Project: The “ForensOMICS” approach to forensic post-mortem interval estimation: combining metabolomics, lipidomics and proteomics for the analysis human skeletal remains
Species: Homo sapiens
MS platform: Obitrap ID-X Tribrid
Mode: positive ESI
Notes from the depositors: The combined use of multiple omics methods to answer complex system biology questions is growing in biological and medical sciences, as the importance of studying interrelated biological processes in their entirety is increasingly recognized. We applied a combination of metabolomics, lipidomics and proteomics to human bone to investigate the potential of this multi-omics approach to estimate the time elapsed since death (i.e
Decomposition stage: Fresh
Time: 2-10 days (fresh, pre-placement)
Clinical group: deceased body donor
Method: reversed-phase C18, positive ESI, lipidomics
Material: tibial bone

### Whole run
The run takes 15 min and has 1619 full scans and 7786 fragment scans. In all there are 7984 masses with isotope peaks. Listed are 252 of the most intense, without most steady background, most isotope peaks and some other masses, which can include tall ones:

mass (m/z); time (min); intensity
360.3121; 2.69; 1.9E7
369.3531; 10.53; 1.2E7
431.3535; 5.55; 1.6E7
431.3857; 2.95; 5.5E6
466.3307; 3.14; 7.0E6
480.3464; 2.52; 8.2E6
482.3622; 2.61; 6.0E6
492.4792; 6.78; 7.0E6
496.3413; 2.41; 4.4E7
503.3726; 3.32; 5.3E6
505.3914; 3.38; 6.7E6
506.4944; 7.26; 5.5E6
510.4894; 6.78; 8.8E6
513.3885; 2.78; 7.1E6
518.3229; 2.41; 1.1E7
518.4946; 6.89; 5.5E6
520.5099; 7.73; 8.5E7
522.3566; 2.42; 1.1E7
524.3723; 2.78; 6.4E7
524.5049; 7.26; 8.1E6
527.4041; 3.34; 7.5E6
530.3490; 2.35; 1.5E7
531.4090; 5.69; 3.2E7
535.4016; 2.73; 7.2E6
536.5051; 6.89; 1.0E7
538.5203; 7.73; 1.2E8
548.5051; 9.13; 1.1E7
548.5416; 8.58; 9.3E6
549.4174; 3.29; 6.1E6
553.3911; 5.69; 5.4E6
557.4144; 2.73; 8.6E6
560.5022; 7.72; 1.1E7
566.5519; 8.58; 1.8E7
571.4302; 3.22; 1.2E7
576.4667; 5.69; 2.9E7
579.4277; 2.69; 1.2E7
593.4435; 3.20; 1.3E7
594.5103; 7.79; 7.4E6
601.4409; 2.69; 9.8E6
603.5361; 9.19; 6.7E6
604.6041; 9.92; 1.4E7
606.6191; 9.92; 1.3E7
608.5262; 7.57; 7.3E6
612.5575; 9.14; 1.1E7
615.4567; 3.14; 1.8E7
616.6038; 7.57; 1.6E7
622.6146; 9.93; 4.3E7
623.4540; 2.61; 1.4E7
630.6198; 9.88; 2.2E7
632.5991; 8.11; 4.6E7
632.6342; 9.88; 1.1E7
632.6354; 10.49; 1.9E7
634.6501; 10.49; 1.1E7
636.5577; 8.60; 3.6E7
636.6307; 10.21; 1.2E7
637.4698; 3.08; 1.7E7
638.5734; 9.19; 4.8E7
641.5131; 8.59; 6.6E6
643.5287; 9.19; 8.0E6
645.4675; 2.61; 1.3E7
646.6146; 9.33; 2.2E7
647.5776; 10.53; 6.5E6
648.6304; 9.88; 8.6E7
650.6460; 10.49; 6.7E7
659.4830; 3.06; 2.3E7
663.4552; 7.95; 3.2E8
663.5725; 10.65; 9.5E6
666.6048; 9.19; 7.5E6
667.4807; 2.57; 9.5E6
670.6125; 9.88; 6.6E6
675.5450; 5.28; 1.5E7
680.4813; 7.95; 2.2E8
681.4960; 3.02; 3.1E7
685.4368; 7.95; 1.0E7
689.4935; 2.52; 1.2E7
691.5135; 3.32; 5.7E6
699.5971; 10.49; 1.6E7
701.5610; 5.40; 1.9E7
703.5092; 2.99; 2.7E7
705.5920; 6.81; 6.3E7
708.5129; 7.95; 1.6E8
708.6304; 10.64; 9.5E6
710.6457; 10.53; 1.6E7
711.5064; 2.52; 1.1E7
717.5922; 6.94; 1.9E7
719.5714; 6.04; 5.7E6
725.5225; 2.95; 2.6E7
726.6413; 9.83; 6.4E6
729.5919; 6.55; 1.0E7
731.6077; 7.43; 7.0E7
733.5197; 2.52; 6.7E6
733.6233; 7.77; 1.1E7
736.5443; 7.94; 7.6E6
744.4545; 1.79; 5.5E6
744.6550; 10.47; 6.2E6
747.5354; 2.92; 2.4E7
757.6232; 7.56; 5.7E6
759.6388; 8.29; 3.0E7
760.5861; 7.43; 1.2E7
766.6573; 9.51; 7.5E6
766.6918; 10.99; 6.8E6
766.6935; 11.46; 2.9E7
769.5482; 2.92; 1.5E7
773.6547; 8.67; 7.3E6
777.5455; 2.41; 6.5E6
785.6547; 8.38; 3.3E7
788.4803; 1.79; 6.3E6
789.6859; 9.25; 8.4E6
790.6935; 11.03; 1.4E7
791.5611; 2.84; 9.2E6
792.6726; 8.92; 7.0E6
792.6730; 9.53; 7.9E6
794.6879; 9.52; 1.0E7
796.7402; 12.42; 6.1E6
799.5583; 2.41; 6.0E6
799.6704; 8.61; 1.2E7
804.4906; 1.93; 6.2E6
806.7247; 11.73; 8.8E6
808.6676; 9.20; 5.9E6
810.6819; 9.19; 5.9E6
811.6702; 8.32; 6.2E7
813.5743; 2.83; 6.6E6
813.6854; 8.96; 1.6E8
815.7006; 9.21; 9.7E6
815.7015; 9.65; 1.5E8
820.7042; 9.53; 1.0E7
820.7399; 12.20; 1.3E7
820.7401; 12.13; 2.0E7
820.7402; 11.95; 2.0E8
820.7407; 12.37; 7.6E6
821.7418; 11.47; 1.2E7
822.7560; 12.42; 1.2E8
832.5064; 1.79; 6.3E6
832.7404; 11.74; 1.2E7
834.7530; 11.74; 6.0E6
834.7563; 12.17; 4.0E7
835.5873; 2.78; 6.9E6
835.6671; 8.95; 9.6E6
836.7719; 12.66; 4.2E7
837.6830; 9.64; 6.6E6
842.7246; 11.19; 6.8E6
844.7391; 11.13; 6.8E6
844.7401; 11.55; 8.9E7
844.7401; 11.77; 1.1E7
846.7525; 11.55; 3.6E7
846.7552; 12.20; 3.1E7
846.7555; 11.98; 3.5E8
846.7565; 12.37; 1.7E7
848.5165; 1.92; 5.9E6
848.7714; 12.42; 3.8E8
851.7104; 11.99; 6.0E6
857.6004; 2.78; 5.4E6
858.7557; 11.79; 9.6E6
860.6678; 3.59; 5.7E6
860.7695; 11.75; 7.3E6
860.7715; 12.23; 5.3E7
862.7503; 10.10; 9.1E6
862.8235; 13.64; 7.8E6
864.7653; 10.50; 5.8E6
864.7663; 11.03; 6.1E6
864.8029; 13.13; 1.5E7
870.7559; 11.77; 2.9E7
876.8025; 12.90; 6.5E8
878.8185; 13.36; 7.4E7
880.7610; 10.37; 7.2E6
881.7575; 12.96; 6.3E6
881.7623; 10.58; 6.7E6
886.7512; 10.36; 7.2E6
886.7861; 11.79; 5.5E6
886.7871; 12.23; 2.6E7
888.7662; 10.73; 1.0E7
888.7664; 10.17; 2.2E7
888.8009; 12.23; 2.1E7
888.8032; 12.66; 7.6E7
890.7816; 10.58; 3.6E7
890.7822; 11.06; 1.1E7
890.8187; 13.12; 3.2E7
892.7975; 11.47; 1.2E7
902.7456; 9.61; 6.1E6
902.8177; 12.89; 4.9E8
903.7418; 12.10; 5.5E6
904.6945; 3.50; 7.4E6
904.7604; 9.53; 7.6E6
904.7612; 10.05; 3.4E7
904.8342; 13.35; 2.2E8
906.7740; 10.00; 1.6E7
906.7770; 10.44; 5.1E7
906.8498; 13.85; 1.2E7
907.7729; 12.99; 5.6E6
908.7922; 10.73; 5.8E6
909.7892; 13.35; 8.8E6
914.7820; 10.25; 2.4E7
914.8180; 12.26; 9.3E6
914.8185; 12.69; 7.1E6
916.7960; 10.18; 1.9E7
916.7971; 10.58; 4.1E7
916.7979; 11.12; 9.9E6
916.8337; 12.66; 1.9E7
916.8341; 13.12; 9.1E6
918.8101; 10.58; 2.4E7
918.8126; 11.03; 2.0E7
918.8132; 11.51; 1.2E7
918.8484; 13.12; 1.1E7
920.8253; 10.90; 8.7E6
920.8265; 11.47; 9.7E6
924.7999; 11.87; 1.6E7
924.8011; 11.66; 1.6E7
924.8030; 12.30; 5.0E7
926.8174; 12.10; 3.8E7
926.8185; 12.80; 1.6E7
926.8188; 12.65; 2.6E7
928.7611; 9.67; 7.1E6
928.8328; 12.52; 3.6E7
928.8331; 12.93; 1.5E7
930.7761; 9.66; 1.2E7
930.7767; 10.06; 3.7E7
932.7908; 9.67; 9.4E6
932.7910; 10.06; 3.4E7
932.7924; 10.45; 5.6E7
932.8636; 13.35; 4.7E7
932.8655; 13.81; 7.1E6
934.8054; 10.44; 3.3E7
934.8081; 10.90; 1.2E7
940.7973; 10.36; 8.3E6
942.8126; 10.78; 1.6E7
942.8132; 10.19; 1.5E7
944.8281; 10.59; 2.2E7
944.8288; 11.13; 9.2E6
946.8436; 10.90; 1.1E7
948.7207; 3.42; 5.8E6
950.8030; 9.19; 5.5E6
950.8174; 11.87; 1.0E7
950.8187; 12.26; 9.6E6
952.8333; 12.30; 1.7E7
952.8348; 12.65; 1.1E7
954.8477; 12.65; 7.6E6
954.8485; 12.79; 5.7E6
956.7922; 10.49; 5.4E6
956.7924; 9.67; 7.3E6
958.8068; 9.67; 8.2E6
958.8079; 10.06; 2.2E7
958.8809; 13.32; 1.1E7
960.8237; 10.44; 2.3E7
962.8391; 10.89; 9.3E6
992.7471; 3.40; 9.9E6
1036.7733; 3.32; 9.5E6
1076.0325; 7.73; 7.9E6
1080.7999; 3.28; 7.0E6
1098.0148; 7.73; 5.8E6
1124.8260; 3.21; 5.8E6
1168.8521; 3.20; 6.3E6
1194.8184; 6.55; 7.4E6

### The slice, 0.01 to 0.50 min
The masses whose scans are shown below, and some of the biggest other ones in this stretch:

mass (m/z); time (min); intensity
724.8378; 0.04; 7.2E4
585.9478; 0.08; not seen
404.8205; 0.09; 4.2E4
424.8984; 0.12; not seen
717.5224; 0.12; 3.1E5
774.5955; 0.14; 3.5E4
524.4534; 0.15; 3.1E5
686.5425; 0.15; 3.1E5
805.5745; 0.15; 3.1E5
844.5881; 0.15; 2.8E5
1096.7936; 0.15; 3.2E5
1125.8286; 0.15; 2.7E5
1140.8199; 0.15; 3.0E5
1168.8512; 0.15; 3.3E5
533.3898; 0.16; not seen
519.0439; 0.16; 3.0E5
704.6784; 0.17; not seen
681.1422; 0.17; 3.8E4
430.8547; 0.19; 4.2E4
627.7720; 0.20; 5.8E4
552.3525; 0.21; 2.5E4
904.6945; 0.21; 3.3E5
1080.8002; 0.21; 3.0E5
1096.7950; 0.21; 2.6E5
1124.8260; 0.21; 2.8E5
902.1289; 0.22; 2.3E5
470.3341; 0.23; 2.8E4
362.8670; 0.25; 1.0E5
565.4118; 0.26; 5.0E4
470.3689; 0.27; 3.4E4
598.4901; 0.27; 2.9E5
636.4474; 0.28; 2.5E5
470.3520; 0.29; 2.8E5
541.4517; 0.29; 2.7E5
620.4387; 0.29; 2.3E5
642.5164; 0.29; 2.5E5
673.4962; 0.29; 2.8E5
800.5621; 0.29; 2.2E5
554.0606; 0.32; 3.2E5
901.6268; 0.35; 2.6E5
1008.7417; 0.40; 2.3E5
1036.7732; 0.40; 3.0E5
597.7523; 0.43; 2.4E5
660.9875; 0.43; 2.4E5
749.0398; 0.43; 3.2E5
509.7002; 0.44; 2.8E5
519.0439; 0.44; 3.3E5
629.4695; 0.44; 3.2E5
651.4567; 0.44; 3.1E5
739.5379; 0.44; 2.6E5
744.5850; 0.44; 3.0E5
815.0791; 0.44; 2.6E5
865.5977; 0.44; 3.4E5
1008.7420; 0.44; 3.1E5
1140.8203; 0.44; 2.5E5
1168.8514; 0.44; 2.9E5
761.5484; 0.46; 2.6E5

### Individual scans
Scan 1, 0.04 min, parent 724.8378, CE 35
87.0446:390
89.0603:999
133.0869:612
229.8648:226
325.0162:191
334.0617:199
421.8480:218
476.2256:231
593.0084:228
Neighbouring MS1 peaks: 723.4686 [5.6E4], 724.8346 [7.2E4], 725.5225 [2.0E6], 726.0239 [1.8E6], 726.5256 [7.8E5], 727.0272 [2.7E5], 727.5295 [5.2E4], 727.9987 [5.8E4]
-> Low-mass fragments fit 89.0603 C4H9O2+, 87.0446 C4H7O2+. Possible markers: 89.0603 (polyethylene glycol unit).

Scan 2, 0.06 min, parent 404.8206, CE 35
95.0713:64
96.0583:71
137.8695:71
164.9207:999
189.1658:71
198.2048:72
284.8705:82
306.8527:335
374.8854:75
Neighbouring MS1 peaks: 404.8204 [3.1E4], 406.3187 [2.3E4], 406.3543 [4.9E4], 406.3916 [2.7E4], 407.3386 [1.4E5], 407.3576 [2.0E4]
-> Reads as inorganic or metal-containing ion. Confidence 0.80.

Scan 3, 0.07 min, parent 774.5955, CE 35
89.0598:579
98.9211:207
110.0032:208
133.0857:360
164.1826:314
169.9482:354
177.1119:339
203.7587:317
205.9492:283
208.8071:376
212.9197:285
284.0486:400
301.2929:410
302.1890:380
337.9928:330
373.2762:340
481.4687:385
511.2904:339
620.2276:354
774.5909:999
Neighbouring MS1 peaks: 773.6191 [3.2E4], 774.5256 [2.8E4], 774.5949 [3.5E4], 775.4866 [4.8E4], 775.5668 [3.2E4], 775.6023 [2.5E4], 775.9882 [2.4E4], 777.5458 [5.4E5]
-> Tentative composition C39H84NO13+. This scan alone may not settle the call.

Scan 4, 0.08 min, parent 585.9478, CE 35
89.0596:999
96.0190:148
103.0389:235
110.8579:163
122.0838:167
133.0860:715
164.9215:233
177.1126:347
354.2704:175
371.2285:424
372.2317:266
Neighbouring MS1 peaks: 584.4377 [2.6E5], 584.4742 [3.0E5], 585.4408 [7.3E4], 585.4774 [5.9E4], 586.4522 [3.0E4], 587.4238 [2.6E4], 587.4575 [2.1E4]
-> Low-mass fragments fit 103.0389 C4H7O3+, 96.0190 C3H2N3O+, 89.0596 C4H9O2+. Possible markers: 89.0596 (polyethylene glycol unit).

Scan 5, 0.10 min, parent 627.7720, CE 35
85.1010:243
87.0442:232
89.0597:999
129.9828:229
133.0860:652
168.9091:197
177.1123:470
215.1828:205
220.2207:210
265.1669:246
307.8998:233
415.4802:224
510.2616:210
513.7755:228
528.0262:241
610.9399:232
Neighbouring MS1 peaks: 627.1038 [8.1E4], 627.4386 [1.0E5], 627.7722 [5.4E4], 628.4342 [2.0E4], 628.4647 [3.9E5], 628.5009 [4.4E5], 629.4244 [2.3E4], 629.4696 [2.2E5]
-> Low-mass fragments fit 89.0597 C4H9O2+, 87.0442 C4H7O2+, 85.1010 C6H13+. Possible markers: 89.0597 (polyethylene glycol unit). The spectrum may be mixed.

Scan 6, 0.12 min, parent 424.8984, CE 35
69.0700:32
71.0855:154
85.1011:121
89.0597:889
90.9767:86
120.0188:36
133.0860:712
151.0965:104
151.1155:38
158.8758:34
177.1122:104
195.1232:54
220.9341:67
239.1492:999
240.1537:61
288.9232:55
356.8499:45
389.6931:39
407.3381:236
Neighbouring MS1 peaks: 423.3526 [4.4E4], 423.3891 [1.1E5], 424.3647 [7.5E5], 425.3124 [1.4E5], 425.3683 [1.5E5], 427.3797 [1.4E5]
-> Low-mass fragments fit 151.0965 C6H15O4+, 89.0597 C4H9O2+, 85.1011 C6H13+, 71.0855 C5H11+. Possible markers: 89.0597 (polyethylene glycol unit).

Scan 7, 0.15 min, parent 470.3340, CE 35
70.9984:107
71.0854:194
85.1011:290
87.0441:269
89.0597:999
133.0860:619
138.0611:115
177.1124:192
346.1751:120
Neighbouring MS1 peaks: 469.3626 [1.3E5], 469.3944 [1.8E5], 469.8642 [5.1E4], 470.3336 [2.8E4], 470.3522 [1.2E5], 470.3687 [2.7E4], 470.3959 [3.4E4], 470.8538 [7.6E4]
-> Tentative composition C22H48NO9+. Confidence 0.60. The spectrum may be mixed.
Fragment ions:
- m/z 71.0854 C5H11+
- m/z 85.1011 C6H13+
- m/z 87.0441 C4H7O2+
- m/z 89.0597 C4H9O2+
- m/z 177.1124 C8H17O4+
Possible structures for C22H44O9 [M+NH4]+ (probability):
- CCCCCCOCCOCCOCCOCCOCCOCCOCCOC(C)=O, p=13%
- CCCCCCOCCOCCOCCOCCOCCOCCOCCC(=O)OC, p=7%
- none of these, p=80%

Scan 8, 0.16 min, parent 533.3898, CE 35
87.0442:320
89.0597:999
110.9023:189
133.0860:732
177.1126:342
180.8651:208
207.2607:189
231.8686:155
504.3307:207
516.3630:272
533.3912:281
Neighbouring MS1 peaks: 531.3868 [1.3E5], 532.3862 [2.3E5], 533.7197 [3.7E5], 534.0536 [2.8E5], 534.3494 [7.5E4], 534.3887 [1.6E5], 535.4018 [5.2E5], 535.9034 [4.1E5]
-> Neutral losses: NH3 to 516.3630. Low-mass fragments fit 89.0597 C4H9O2+, 87.0442 C4H7O2+. Possible markers: 89.0597 (polyethylene glycol unit). Ranked ion formulas (unconfirmed): C26H53N4O7+ 0.16.

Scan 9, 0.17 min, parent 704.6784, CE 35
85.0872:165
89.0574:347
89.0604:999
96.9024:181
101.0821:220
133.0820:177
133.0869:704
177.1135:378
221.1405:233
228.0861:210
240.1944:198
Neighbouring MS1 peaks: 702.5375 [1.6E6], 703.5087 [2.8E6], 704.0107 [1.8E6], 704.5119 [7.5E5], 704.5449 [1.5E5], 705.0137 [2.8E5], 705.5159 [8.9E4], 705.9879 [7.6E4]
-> Low-mass fragments fit 101.0821 C3H9N4+, 89.0604 C4H9O2+. Possible markers: 89.0604 (polyethylene glycol unit).

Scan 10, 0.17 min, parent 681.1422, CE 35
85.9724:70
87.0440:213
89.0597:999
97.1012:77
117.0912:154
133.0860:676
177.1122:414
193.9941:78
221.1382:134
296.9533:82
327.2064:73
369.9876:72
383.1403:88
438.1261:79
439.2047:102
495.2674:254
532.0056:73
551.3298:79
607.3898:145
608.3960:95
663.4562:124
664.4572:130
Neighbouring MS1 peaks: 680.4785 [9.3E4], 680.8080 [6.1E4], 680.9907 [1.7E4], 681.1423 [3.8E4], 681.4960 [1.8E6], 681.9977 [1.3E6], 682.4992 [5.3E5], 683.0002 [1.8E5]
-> Low-mass fragments fit 117.0912 C6H13O2+, 97.1012 C7H13+, 89.0597 C4H9O2+, 87.0440 C4H7O2+. Possible markers: 89.0597 (polyethylene glycol unit). The spectrum may be mixed.

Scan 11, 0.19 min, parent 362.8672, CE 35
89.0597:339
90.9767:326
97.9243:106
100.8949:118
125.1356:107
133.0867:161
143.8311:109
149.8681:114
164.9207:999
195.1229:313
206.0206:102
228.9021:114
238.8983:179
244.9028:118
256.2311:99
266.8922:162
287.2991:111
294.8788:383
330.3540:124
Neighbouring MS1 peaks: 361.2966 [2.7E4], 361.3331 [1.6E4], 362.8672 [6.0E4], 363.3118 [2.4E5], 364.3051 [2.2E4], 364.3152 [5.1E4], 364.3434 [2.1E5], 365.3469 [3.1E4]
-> Reads as inorganic or metal-containing ion. Confidence 0.80. The spectrum may be mixed.

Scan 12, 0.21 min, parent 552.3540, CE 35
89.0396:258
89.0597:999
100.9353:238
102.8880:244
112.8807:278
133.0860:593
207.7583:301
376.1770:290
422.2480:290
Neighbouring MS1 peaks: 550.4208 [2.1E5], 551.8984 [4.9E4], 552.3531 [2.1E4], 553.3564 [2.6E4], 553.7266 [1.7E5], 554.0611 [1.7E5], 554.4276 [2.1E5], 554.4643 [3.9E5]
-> Low-mass fragments fit 89.0597 C4H9O2+. Possible markers: 89.0597 (polyethylene glycol unit). The spectrum may be mixed.

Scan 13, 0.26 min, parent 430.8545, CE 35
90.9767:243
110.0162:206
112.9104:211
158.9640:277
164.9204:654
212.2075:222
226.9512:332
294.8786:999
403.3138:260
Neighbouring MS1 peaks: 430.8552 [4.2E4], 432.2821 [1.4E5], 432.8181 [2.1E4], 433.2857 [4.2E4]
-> Reads as inorganic or metal-containing ion. Confidence 0.80.

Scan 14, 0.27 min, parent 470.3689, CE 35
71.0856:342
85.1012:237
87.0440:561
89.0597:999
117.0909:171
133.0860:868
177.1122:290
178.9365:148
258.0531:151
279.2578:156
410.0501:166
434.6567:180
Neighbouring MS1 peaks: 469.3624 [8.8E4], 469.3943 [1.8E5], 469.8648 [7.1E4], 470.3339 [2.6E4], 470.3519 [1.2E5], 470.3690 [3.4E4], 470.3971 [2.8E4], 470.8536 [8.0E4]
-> [M+NH4]+ of C23H48O8; a weak lead is CCCCCCCCCOCCOCCOCCOCCOCCOCCOCCO or something close to it. Confidence 0.52. The spectrum may be mixed.
Fragment ions:
- m/z 71.0856 C5H11+
- m/z 85.1012 C6H13+
- m/z 87.0440 C4H7O2+
- m/z 89.0597 C4H9O2+
- m/z 117.0909 C6H13O2+
- m/z 177.1122 C8H17O4+
Possible structures for C23H48O8 [M+NH4]+ (probability):
- CCCCCCCCCOCCOCCOCCOCCOCCOCCOCCO, p=23%
- CCC(C)CCCCCOCCOCCOCCOCCOCCOCCOCCO (in silico), p=3%
- CC(C)CCCCCCOCCOCCOCCOCCOCCOCCOCCO (in silico), p=3%
- none of these, p=71%

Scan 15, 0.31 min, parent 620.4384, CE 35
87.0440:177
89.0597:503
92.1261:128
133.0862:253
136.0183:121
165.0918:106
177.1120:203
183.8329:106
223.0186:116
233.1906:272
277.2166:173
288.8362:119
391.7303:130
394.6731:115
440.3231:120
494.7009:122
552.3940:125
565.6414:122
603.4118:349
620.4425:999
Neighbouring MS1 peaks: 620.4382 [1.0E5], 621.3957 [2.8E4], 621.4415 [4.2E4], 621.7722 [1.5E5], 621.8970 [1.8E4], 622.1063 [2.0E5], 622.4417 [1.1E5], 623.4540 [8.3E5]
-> Neutral losses: NH3 to 603.4118. Low-mass fragments fit 89.0597 C4H9O2+, 87.0440 C4H7O2+. Possible markers: 89.0597 (polyethylene glycol unit).

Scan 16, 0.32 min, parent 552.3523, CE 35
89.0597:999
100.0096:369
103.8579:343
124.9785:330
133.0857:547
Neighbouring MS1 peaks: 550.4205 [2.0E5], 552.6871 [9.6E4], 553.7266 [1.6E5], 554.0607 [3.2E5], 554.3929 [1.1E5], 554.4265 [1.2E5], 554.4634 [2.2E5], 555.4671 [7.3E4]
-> Tentative composition C30H50NO8+. This scan alone may not settle the call. Confidence 0.69.

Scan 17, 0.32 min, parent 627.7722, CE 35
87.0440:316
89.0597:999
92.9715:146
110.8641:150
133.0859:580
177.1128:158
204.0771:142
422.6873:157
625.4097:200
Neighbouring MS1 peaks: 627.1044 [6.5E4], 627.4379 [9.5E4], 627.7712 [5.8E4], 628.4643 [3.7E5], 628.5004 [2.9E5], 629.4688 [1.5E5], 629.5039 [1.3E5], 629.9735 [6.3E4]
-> Low-mass fragments fit 89.0597 C4H9O2+, 87.0440 C4H7O2+. Possible markers: 89.0597 (polyethylene glycol unit). The spectrum may be mixed.

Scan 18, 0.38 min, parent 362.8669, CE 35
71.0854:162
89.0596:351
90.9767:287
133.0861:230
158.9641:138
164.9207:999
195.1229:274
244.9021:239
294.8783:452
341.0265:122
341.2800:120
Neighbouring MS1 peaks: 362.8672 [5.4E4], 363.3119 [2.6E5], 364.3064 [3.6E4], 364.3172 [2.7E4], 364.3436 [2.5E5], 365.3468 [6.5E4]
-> Reads as inorganic or metal-containing ion. Confidence 0.80. The spectrum may be mixed.

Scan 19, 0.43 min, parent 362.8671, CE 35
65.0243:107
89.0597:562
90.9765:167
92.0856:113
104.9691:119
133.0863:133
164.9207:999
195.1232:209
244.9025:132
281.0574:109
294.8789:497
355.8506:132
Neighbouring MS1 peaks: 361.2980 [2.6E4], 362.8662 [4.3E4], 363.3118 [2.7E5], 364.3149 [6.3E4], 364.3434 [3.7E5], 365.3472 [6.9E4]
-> Reads as inorganic or metal-containing ion. Confidence 0.80. The spectrum may be mixed.

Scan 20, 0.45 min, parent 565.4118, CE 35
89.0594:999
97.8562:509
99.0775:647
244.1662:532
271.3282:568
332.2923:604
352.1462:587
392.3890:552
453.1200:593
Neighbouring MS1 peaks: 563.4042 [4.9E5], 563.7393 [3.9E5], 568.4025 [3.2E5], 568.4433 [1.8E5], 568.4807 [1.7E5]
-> Tentative composition C33H57O7+. This scan alone may not settle the call. Much of the strong signal is not assigned to this ion.

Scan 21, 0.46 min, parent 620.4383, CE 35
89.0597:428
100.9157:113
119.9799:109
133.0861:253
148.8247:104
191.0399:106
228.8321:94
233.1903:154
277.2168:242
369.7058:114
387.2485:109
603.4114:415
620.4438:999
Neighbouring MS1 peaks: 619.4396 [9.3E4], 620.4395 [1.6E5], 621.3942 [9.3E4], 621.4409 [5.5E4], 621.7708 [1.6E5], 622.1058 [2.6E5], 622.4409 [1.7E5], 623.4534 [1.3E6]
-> Neutral losses: NH3 to 603.4114. Low-mass fragments fit 89.0597 C4H9O2+. Possible markers: 89.0597 (polyethylene glycol unit).

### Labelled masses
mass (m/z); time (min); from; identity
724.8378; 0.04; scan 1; unknown
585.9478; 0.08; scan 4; unknown
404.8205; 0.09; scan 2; probably an inorganic or metal-containing ion
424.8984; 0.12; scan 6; unknown
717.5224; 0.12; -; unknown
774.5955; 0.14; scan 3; tentatively C39H84NO13+
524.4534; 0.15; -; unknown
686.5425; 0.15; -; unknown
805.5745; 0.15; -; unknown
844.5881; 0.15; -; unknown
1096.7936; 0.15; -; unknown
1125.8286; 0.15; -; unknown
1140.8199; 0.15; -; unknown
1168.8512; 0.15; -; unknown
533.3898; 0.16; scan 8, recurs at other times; unknown (perhaps background, or a peak's tail)
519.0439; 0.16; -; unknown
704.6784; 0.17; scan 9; unknown
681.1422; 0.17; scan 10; unknown
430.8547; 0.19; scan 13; probably an inorganic or metal-containing ion
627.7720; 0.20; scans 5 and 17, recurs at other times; unknown (perhaps background, or a peak's tail)
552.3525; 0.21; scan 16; tentatively C30H50NO8+
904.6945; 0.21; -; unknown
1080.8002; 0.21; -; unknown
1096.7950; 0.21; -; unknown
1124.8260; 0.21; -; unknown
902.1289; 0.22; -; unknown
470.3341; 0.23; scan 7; tentatively C22H48NO9+ (the spectrum may be mixed)
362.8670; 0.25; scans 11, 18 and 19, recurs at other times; probably an inorganic or metal-containing ion (perhaps background, or a peak's tail)
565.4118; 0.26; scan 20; tentatively C33H57O7+ (the spectrum may be mixed)
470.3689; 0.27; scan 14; tentatively CCCCCCCCCOCCOCCOCCOCCOCCOCCOCCO or an isomer, C23H48O8 [M+NH4]+ (the spectrum may be mixed), usually a lab contaminant
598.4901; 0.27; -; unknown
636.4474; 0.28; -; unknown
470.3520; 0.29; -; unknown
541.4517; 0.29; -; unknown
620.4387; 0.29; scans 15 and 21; unknown
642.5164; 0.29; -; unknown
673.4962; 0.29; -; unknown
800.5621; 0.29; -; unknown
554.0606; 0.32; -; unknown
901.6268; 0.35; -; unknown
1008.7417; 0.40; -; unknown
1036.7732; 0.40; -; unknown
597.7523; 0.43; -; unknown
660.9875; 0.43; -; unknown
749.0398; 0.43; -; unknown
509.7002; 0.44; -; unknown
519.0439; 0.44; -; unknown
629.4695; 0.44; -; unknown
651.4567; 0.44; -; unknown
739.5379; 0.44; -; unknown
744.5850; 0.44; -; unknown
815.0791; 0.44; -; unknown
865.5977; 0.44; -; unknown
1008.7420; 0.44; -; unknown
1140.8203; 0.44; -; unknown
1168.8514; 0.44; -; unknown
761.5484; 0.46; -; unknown